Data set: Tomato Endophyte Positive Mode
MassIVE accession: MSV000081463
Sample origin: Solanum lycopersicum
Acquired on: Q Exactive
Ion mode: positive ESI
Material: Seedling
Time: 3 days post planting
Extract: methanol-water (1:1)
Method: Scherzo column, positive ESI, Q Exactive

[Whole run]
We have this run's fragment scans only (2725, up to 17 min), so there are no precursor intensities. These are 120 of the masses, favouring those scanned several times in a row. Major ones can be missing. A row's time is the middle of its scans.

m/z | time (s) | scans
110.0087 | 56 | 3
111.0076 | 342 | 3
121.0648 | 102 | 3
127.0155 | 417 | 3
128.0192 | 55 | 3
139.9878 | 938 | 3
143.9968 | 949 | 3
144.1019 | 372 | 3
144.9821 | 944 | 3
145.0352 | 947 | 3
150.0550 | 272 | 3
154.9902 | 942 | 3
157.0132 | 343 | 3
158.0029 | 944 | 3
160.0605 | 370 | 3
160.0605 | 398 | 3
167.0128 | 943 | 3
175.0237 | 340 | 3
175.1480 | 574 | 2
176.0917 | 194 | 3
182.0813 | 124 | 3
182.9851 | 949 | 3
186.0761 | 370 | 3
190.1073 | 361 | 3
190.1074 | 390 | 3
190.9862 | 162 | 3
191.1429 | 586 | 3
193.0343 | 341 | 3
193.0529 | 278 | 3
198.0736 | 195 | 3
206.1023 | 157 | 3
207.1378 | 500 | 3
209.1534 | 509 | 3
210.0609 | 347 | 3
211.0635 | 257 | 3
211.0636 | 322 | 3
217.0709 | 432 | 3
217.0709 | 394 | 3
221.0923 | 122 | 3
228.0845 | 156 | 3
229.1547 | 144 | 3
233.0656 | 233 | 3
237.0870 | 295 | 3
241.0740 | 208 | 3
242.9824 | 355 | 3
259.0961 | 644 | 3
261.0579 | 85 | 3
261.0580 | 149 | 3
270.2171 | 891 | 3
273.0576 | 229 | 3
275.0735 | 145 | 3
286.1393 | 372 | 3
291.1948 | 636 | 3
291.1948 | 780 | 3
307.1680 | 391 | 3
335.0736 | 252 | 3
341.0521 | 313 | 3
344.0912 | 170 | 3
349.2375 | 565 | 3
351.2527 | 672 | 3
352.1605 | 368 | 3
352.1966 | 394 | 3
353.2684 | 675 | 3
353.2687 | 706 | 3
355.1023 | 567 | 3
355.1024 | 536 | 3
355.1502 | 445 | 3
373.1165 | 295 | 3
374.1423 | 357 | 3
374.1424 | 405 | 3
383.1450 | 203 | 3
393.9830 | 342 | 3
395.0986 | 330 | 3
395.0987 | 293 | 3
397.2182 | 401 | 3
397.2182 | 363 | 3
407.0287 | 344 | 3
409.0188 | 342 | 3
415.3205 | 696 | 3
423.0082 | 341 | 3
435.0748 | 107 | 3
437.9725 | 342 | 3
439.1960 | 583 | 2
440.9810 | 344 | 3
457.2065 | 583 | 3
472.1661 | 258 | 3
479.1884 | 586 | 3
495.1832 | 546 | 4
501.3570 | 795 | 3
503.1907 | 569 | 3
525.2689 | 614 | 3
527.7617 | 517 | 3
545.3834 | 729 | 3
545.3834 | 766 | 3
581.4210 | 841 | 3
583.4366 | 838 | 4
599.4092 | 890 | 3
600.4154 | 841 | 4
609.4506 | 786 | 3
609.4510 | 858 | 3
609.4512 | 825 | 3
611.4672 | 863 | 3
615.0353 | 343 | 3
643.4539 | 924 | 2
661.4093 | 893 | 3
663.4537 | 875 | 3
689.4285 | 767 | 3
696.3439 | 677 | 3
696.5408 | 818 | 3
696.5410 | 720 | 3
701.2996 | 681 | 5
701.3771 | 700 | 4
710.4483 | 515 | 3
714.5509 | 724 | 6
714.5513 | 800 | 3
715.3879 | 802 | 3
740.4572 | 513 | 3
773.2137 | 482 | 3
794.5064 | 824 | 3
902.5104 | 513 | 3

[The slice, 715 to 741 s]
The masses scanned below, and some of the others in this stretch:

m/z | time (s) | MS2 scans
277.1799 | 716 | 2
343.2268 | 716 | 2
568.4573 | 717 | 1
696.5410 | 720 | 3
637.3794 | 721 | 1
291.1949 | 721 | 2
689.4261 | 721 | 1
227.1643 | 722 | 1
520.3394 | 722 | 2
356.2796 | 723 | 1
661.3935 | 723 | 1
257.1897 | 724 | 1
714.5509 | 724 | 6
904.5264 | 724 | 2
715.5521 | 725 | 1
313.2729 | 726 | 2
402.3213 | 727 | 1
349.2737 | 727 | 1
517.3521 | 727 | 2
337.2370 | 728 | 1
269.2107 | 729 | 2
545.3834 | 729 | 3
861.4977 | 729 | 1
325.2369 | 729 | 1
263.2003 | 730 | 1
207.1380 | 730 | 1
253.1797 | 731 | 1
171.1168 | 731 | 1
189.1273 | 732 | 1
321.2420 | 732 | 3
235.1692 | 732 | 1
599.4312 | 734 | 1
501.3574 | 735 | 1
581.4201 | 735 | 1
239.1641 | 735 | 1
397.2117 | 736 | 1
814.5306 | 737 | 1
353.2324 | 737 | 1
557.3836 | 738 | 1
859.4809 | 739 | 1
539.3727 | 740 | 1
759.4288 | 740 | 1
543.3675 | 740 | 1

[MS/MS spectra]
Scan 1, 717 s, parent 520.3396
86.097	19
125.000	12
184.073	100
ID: Likely the lipid LPC 18:2 (C26H50NO7P, [M+H]+). Confidence 0.79.
Peak assignments:
  184.073: C5H15NO4P+
  125.000: C2H6O4P+
  86.097: C5H12N+

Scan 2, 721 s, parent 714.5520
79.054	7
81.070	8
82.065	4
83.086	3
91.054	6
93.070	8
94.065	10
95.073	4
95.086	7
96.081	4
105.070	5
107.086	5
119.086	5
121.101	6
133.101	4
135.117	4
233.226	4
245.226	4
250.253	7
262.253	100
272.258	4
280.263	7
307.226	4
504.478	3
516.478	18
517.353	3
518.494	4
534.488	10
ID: Tentatively the lipid HexCer 34:2;O3 (C40H75NO9, [M+H]+). Confidence 0.62.
Peak assignments:
  534.488: C34H64NO3+
  516.478: C34H62NO2+
  307.226: C19H31O3+
  280.263: C18H34NO+
  272.258: C16H34NO2+
  262.253: C18H32N+
  250.253: C17H32N+
  245.226: C18H29+
  133.101: C10H13+
  121.101: C9H13+
  119.086: C9H11+
  107.086: C8H11+
  105.070: C8H9+
  95.086: C7H11+
  94.065: C6H8N+
  93.070: C7H9+
  91.054: C7H7+
  81.070: C6H9+
  79.054: C6H7+

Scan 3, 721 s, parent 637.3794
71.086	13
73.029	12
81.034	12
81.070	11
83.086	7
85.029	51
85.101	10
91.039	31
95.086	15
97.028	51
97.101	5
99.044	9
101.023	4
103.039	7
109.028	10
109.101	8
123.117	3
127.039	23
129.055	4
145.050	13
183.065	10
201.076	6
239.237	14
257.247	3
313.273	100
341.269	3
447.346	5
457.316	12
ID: Tentative composition C31H57O13+.
Peak assignments:
  457.316: C25H45O7+
  447.346: C28H47O4+
  313.273: C19H37O3+
  239.237: C16H31O+
  201.076: C9H13O5+
  183.065: C9H11O4+
  145.050: C6H9O4+
  127.039: C6H7O3+
  109.101: C8H13+
  109.028: C6H5O2+
  103.039: C4H7O3+
  99.044: C5H7O2+
  97.101: C7H13+
  97.028: C5H5O2+
  95.086: C7H11+
  91.039: C3H7O3+
  85.101: C6H13+
  85.029: C4H5O2+
  83.086: C6H11+
  81.070: C6H9+
  81.034: C5H5O+
  73.029: C3H5O2+
  71.086: C5H11+

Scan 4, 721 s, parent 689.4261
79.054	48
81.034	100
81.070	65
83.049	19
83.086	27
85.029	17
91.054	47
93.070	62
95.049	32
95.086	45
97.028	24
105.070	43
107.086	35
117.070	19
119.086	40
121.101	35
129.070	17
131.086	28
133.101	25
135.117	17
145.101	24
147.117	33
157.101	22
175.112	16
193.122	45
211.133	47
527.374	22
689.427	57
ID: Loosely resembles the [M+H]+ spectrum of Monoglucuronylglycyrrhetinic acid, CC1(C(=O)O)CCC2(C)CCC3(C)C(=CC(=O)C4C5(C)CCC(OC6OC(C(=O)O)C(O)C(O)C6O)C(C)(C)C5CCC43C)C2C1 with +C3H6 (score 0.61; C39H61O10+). Ranked ion formulas (unconfirmed): C39H61O10+ 0.68. The first would be C39H60O10 as [M+H]+. Assuming C39H61O10+: assigned product ions: 527.374 C33H51O5+, 211.133 C12H19O3+, 193.122 C12H17O2+, 175.112 C12H15O+, 157.101 C12H13+, 147.117 C11H15+, 145.101 C11H13+, 135.117 C10H15+, 133.101 C10H13+, 131.086 C10H11+, 129.070 C10H9+, 121.101 C9H13+, 119.086 C9H11+, 117.070 C9H9+, 107.086 C8H11+, 105.070 C8H9+, 97.028 C5H5O2+, 95.086 C7H11+, 95.049 C6H7O+, 93.070 C7H9+, 91.054 C7H7+, 85.029 C4H5O2+, 83.086 C6H11+, 83.049 C5H7O+, 81.070 C6H9+, 81.034 C5H5O+, 79.054 C6H7+. Precursor loses C6H10O5 to 527.374.

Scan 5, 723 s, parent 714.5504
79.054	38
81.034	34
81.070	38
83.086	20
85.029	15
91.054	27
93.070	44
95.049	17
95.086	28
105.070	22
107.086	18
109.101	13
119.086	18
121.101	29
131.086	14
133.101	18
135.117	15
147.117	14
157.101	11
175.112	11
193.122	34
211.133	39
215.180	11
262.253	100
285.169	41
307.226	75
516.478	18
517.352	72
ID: Likely formula C40H75NO9 ([M+H]+, ion C40H76NO9+). Confidence 0.89.
Peak assignments:
  516.478: C34H62NO2+
  307.226: C19H31O3+
  285.169: C15H25O5+
  262.253: C18H32N+
  215.180: C16H23+
  211.133: C12H19O3+
  193.122: C12H17O2+
  175.112: C12H15O+
  157.101: C12H13+
  147.117: C11H15+
  135.117: C10H15+
  133.101: C10H13+
  131.086: C10H11+
  121.101: C9H13+
  119.086: C9H11+
  109.101: C8H13+
  107.086: C8H11+
  105.070: C8H9+
  95.086: C7H11+
  95.049: C6H7O+
  93.070: C7H9+
  91.054: C7H7+
  85.029: C4H5O2+
  83.086: C6H11+
  81.070: C6H9+
  81.034: C5H5O+
  79.054: C6H7+

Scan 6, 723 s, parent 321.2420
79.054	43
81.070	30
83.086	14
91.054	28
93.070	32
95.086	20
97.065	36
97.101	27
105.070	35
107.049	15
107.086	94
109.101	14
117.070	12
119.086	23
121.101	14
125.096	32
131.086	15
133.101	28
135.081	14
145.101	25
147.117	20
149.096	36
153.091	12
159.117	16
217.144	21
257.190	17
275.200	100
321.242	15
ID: Tentatively the lipid FA 18:4;O ethyl ester (C20H32O3, [M+H]+). Confidence 0.69.
Peak assignments:
  321.242: precursor
  275.200: C18H27O2+ loss of C2H6O
  257.190: C18H25O+
  159.117: C12H15+
  153.091: C9H13O2+
  149.096: C10H13O+
  147.117: C11H15+
  145.101: C11H13+
  135.081: C9H11O+
  133.101: C10H13+
  131.086: C10H11+
  125.096: C8H13O+
  121.101: C9H13+
  119.086: C9H11+
  117.070: C9H9+
  109.101: C8H13+
  107.086: C8H11+
  107.049: C7H7O+
  105.070: C8H9+
  97.101: C7H13+
  97.065: C6H9O+
  95.086: C7H11+
  93.070: C7H9+
  91.054: C7H7+
  83.086: C6H11+
  81.070: C6H9+
  79.054: C6H7+

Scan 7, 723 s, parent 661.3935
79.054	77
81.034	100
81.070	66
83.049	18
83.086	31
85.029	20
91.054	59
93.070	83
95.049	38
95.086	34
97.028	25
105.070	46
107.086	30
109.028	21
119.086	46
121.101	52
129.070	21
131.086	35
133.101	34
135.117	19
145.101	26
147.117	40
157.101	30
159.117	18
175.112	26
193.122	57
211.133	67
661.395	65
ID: Composition C37H57O10+; not identified further. Confidence 0.96.
Peak assignments:
  661.395: precursor
  211.133: C12H19O3+
  193.122: C12H17O2+
  175.112: C12H15O+
  159.117: C12H15+
  157.101: C12H13+
  147.117: C11H15+
  145.101: C11H13+
  135.117: C10H15+
  133.101: C10H13+
  131.086: C10H11+
  129.070: C10H9+
  121.101: C9H13+
  119.086: C9H11+
  109.028: C6H5O2+
  107.086: C8H11+
  105.070: C8H9+
  97.028: C5H5O2+
  95.086: C7H11+
  95.049: C6H7O+
  93.070: C7H9+
  91.054: C7H7+
  85.029: C4H5O2+
  83.086: C6H11+
  83.049: C5H7O+
  81.070: C6H9+
  81.034: C5H5O+
  79.054: C6H7+

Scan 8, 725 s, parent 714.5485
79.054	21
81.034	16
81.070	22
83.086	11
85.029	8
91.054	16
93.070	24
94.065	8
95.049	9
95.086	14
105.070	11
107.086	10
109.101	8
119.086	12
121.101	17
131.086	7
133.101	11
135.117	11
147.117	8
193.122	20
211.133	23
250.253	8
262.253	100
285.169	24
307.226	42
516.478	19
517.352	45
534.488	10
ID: Likely the lipid HexCer 34:2;O3 (C40H75NO9, [M+H]+). Confidence 0.74.
Peak assignments:
  534.488: C34H64NO3+
  516.478: C34H62NO2+
  307.226: C19H31O3+
  285.169: C15H25O5+
  262.253: C18H32N+
  250.253: C17H32N+
  211.133: C12H19O3+
  193.122: C12H17O2+
  147.117: C11H15+
  135.117: C10H15+
  133.101: C10H13+
  131.086: C10H11+
  121.101: C9H13+
  119.086: C9H11+
  109.101: C8H13+
  107.086: C8H11+
  105.070: C8H9+
  95.086: C7H11+
  95.049: C6H7O+
  94.065: C6H8N+
  93.070: C7H9+
  91.054: C7H7+
  85.029: C4H5O2+
  83.086: C6H11+
  81.070: C6H9+
  81.034: C5H5O+
  79.054: C6H7+

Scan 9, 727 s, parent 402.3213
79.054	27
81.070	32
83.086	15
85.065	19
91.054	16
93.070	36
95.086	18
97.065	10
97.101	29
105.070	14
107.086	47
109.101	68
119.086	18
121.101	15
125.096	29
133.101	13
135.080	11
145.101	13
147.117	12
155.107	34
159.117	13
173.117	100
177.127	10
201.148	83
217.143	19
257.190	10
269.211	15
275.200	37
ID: Tentative composition C22H44NO5+. Confidence 0.50.
Peak assignments:
  269.211: C16H29O3+
  217.143: C11H21O4+
  201.148: C11H21O3+
  177.127: C12H17O+
  173.117: C9H17O3+
  159.117: C12H15+
  155.107: C9H15O2+
  147.117: C11H15+
  145.101: C11H13+
  135.080: C9H11O+
  133.101: C10H13+
  125.096: C8H13O+
  121.101: C9H13+
  119.086: C9H11+
  109.101: C8H13+
  107.086: C8H11+
  105.070: C8H9+
  97.101: C7H13+
  97.065: C6H9O+
  95.086: C7H11+
  93.070: C7H9+
  91.054: C7H7+
  85.065: C5H9O+
  83.086: C6H11+
  81.070: C6H9+
  79.054: C6H7+

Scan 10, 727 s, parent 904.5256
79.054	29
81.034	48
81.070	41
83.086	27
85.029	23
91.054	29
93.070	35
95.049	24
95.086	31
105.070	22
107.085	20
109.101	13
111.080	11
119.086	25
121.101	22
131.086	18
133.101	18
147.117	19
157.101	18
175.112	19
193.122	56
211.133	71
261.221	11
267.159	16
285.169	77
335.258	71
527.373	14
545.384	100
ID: Likely formula C45H74O17 ([M+NH4]+, ion C45H78NO17+). Confidence 0.97.
Peak assignments:
  545.384: C33H53O6+
  527.373: C33H51O5+
  335.258: C21H35O3+
  285.169: C15H25O5+
  267.159: C15H23O4+
  261.221: C18H29O+
  211.133: C12H19O3+
  193.122: C12H17O2+
  175.112: C12H15O+
  157.101: C12H13+
  147.117: C11H15+
  133.101: C10H13+
  131.086: C10H11+
  121.101: C9H13+
  119.086: C9H11+
  111.080: C7H11O+
  109.101: C8H13+
  107.085: C8H11+
  105.070: C8H9+
  95.086: C7H11+
  95.049: C6H7O+
  93.070: C7H9+
  91.054: C7H7+
  85.029: C4H5O2+
  83.086: C6H11+
  81.070: C6H9+
  81.034: C5H5O+
  79.054: C6H7+

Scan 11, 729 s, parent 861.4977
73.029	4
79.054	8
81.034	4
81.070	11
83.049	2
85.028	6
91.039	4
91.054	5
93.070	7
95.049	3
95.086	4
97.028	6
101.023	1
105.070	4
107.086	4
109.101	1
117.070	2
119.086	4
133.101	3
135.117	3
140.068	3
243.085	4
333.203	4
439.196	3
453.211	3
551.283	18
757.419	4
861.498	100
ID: Tentative composition C45H74NaO14+. Another ion of the same compound would help confirm this. Confidence 0.52.
Peak assignments:
  861.498: precursor
  333.203: C18H30NaO4+
  243.085: C9H16NaO6+
  135.117: C10H15+
  133.101: C10H13+
  119.086: C9H11+
  117.070: C9H9+
  109.101: C8H13+
  107.086: C8H11+
  105.070: C8H9+
  101.023: C4H5O3+
  97.028: C5H5O2+
  95.086: C7H11+
  95.049: C6H7O+
  93.070: C7H9+
  91.054: C7H7+
  91.039: C3H7O3+
  85.028: C4H5O2+
  83.049: C5H7O+
  81.070: C6H9+
  81.034: C5H5O+
  79.054: C6H7+
  73.029: C3H5O2+

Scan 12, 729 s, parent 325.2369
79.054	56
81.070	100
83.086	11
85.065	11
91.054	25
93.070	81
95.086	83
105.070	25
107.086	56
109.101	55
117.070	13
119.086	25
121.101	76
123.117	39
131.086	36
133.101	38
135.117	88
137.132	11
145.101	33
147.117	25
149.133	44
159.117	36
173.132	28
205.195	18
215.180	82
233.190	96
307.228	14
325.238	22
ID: Likely the lipid MG 16:3 (C19H32O4, [M+H]+). Confidence 0.88.
Peak assignments:
  325.238: precursor
  307.228: C19H31O3+ loss of H2O
  233.190: C16H25O+ loss of C3H8O3
  215.180: C16H23+
  205.195: C15H25+
  173.132: C13H17+
  159.117: C12H15+
  149.133: C11H17+
  147.117: C11H15+
  145.101: C11H13+
  137.132: C10H17+
  135.117: C10H15+
  133.101: C10H13+
  131.086: C10H11+
  123.117: C9H15+
  121.101: C9H13+
  119.086: C9H11+
  117.070: C9H9+
  109.101: C8H13+
  107.086: C8H11+
  105.070: C8H9+
  95.086: C7H11+
  93.070: C7H9+
  91.054: C7H7+
  85.065: C5H9O+
  83.086: C6H11+
  81.070: C6H9+
  79.054: C6H7+

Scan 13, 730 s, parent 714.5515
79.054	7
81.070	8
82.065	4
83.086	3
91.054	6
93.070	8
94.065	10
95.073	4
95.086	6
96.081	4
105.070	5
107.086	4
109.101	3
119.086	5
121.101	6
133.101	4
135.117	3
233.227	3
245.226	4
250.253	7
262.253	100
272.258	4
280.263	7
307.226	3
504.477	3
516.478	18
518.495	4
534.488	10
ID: Tentatively the lipid HexCer 34:2;O3 (C40H75NO9, [M+H]+). Confidence 0.62.
Peak assignments:
  534.488: C34H64NO3+
  516.478: C34H62NO2+
  280.263: C18H34NO+
  272.258: C16H34NO2+
  262.253: C18H32N+
  250.253: C17H32N+
  121.101: C9H13+
  119.086: C9H11+
  107.086: C8H11+
  105.070: C8H9+
  95.086: C7H11+
  94.065: C6H8N+
  93.070: C7H9+
  91.054: C7H7+
  82.065: C5H8N+
  81.070: C6H9+
  79.054: C6H7+

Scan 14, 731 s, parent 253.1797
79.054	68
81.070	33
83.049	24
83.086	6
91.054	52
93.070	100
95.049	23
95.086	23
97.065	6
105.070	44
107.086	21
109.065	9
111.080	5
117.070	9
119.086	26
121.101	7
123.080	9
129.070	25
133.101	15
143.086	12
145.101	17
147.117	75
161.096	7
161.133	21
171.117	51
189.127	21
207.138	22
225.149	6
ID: Composition C15H25O3+; not identified further. Confidence 1.00.
Peak assignments:
  225.149: C13H21O3+ loss of C2H4
  207.138: C13H19O2+ loss of C2H6O
  189.127: C13H17O+
  171.117: C13H15+
  161.133: C12H17+ loss of C3H8O3
  147.117: C11H15+
  133.101: C10H13+
  129.070: C10H9+
  123.080: C8H11O+
  121.101: C9H13+
  119.086: C9H11+
  117.070: C9H9+
  111.080: C7H11O+
  109.065: C7H9O+
  107.086: C8H11+
  105.070: C8H9+
  97.065: C6H9O+
  95.086: C7H11+
  95.049: C6H7O+
  93.070: C7H9+
  91.054: C7H7+
  83.086: C6H11+
  83.049: C5H7O+
  81.070: C6H9+
  79.054: C6H7+

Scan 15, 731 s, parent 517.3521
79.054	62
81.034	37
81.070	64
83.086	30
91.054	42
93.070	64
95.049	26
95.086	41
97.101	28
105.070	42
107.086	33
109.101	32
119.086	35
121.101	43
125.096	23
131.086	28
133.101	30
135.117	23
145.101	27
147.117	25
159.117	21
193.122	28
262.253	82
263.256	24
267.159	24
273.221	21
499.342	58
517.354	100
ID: Composition C31H49O6+; not identified further. Confidence 0.98.
Peak assignments:
  517.354: precursor
  499.342: C31H47O5+ loss of H2O
  273.221: C19H29O+
  267.159: C15H23O4+
  193.122: C12H17O2+
  159.117: C12H15+
  147.117: C11H15+
  145.101: C11H13+
  135.117: C10H15+
  133.101: C10H13+
  131.086: C10H11+
  125.096: C8H13O+
  121.101: C9H13+
  119.086: C9H11+
  109.101: C8H13+
  107.086: C8H11+
  105.070: C8H9+
  97.101: C7H13+
  95.086: C7H11+
  95.049: C6H7O+
  93.070: C7H9+
  91.054: C7H7+
  83.086: C6H11+
  81.070: C6H9+
  81.034: C5H5O+
  79.054: C6H7+

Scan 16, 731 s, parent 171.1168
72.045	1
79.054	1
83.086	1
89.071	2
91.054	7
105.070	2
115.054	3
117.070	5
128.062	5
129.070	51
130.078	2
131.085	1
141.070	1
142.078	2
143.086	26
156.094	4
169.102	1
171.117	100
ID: Composition C13H15+; not identified further. Possibly formed in the source. Confidence 0.99.
Peak assignments:
  171.117: precursor
  143.086: C11H11+ loss of C2H4
  129.070: C10H9+ loss of C3H6
  117.070: C9H9+ loss of C4H6
  115.054: C9H7+ loss of C4H8
  91.054: C7H7+ loss of C6H8

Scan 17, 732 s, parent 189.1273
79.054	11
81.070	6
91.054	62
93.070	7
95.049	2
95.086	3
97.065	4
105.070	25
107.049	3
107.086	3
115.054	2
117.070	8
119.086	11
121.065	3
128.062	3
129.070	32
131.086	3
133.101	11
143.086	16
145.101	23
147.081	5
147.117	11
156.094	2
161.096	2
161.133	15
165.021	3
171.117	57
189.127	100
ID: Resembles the [M+H-2H2O]+ spectrum of Dihydrojasmonic Acid (CCCCCC1C(=O)CCC1CC(=O)O, m/z 177.1274); the precursor differs by +C. That gives C13H17O+. The formula is firmer than the structure.
Peak assignments:
  189.127: precursor
  171.117: C13H15+ loss of H2O
  161.133: C12H17+ loss of CO
  161.096: C11H13O+ loss of C2H4
  147.117: C11H15+ loss of C2H2O
  147.081: C10H11O+ loss of C3H6
  145.101: C11H13+ loss of C2H4O
  143.086: C11H11+ loss of C2H6O
  133.101: C10H13+ loss of C3H4O
  131.086: C10H11+ loss of C3H6O
  129.070: C10H9+ loss of C3H8O
  121.065: C8H9O+ loss of C5H8
  119.086: C9H11+ loss of C4H6O
  117.070: C9H9+ loss of C4H8O
  107.086: C8H11+ loss of C5H6O
  107.049: C7H7O+ loss of C6H10
  105.070: C8H9+ loss of C5H8O
  97.065: C6H9O+ loss of C7H8
  95.086: C7H11+ loss of C6H6O
  95.049: C6H7O+ loss of C7H10
  93.070: C7H9+ loss of C6H8O
  91.054: C7H7+ loss of C6H10O
  81.070: C6H9+
  79.054: C6H7+

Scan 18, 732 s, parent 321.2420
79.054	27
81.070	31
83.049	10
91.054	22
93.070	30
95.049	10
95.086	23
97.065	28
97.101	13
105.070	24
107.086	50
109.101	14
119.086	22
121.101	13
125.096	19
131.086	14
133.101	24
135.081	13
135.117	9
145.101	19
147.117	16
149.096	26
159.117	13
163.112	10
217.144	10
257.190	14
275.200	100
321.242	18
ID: Tentatively the lipid FA 18:4;O ethyl ester (C20H32O3, [M+H]+). Confidence 0.69.
Peak assignments:
  321.242: precursor
  275.200: C18H27O2+ loss of C2H6O
  257.190: C18H25O+
  163.112: C11H15O+
  159.117: C12H15+
  149.096: C10H13O+
  147.117: C11H15+
  145.101: C11H13+
  135.117: C10H15+
  135.081: C9H11O+
  133.101: C10H13+
  131.086: C10H11+
  125.096: C8H13O+
  121.101: C9H13+
  119.086: C9H11+
  109.101: C8H13+
  107.086: C8H11+
  105.070: C8H9+
  97.101: C7H13+
  97.065: C6H9O+
  95.086: C7H11+
  95.049: C6H7O+
  93.070: C7H9+
  91.054: C7H7+
  83.049: C5H7O+
  81.070: C6H9+
  79.054: C6H7+

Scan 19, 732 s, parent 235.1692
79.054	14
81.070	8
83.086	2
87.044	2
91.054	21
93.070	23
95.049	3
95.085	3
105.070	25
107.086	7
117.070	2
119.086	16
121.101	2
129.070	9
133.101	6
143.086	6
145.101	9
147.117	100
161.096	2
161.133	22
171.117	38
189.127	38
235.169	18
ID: Composition C15H23O2+; not identified further. Confidence 1.00.
Peak assignments:
  235.169: precursor
  189.127: C13H17O+ loss of C2H6O
  171.117: C13H15+
  161.133: C12H17+ loss of C3H6O2
  147.117: C11H15+ loss of C4H8O2
  145.101: C11H13+ loss of C4H10O2
  133.101: C10H13+
  129.070: C10H9+
  119.086: C9H11+
  107.086: C8H11+
  105.070: C8H9+
  93.070: C7H9+
  91.054: C7H7+
  81.070: C6H9+
  79.054: C6H7+

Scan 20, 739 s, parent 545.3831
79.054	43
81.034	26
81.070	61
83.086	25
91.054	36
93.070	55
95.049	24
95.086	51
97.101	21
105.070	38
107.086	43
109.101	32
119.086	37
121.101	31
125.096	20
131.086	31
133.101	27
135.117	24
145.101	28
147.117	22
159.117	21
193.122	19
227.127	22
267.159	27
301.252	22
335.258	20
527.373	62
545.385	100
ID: Composition C33H53O6+; not identified further. Confidence 0.94.
Peak assignments:
  545.385: precursor
  527.373: C33H51O5+ loss of H2O
  335.258: C21H35O3+
  301.252: C21H33O+
  267.159: C15H23O4+
  227.127: C12H19O4+
  193.122: C12H17O2+
  159.117: C12H15+
  147.117: C11H15+
  145.101: C11H13+
  135.117: C10H15+
  133.101: C10H13+
  131.086: C10H11+
  125.096: C8H13O+
  121.101: C9H13+
  119.086: C9H11+
  109.101: C8H13+
  107.086: C8H11+
  105.070: C8H9+
  97.101: C7H13+
  95.086: C7H11+
  95.049: C6H7O+
  93.070: C7H9+
  91.054: C7H7+
  83.086: C6H11+
  81.070: C6H9+
  81.034: C5H5O+
  79.054: C6H7+

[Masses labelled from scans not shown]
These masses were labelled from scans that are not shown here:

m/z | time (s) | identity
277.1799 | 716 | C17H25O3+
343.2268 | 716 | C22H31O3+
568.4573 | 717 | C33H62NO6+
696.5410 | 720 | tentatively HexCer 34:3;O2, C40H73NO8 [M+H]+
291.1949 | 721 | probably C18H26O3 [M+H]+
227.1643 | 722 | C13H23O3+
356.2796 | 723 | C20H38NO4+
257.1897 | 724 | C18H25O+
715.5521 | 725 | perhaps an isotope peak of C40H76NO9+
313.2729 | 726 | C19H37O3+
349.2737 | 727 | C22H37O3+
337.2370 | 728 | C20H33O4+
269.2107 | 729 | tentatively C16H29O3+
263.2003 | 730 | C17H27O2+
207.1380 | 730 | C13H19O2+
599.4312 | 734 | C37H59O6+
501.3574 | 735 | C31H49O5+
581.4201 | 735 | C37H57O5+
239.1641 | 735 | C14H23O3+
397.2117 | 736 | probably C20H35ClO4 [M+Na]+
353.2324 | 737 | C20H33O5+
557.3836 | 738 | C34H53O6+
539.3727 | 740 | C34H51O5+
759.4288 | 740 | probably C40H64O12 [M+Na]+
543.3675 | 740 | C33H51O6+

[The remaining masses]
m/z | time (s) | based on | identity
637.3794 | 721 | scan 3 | tentatively C31H57O13+
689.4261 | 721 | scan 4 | unlabelled
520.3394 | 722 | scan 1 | likely LPC 18:2, C26H50NO7P [M+H]+
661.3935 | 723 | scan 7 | C37H57O10+
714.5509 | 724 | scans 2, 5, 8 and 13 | likely HexCer 34:2;O3, C40H75NO9 [M+H]+
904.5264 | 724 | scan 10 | probably C45H74O17 [M+NH4]+
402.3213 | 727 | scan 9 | tentatively C22H44NO5+
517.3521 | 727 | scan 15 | C31H49O6+
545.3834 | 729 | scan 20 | C33H53O6+
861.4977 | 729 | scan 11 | tentatively C45H74NaO14+
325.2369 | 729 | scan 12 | likely MG 16:3, C19H32O4 [M+H]+
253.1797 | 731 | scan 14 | C15H25O3+
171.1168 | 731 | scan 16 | C13H15+
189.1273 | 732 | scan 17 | C13H17O+
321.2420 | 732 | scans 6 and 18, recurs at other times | tentatively FA 18:4;O ethyl ester, C20H32O3 [M+H]+ (perhaps background, or a peak's tail)
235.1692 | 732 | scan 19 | C15H23O2+
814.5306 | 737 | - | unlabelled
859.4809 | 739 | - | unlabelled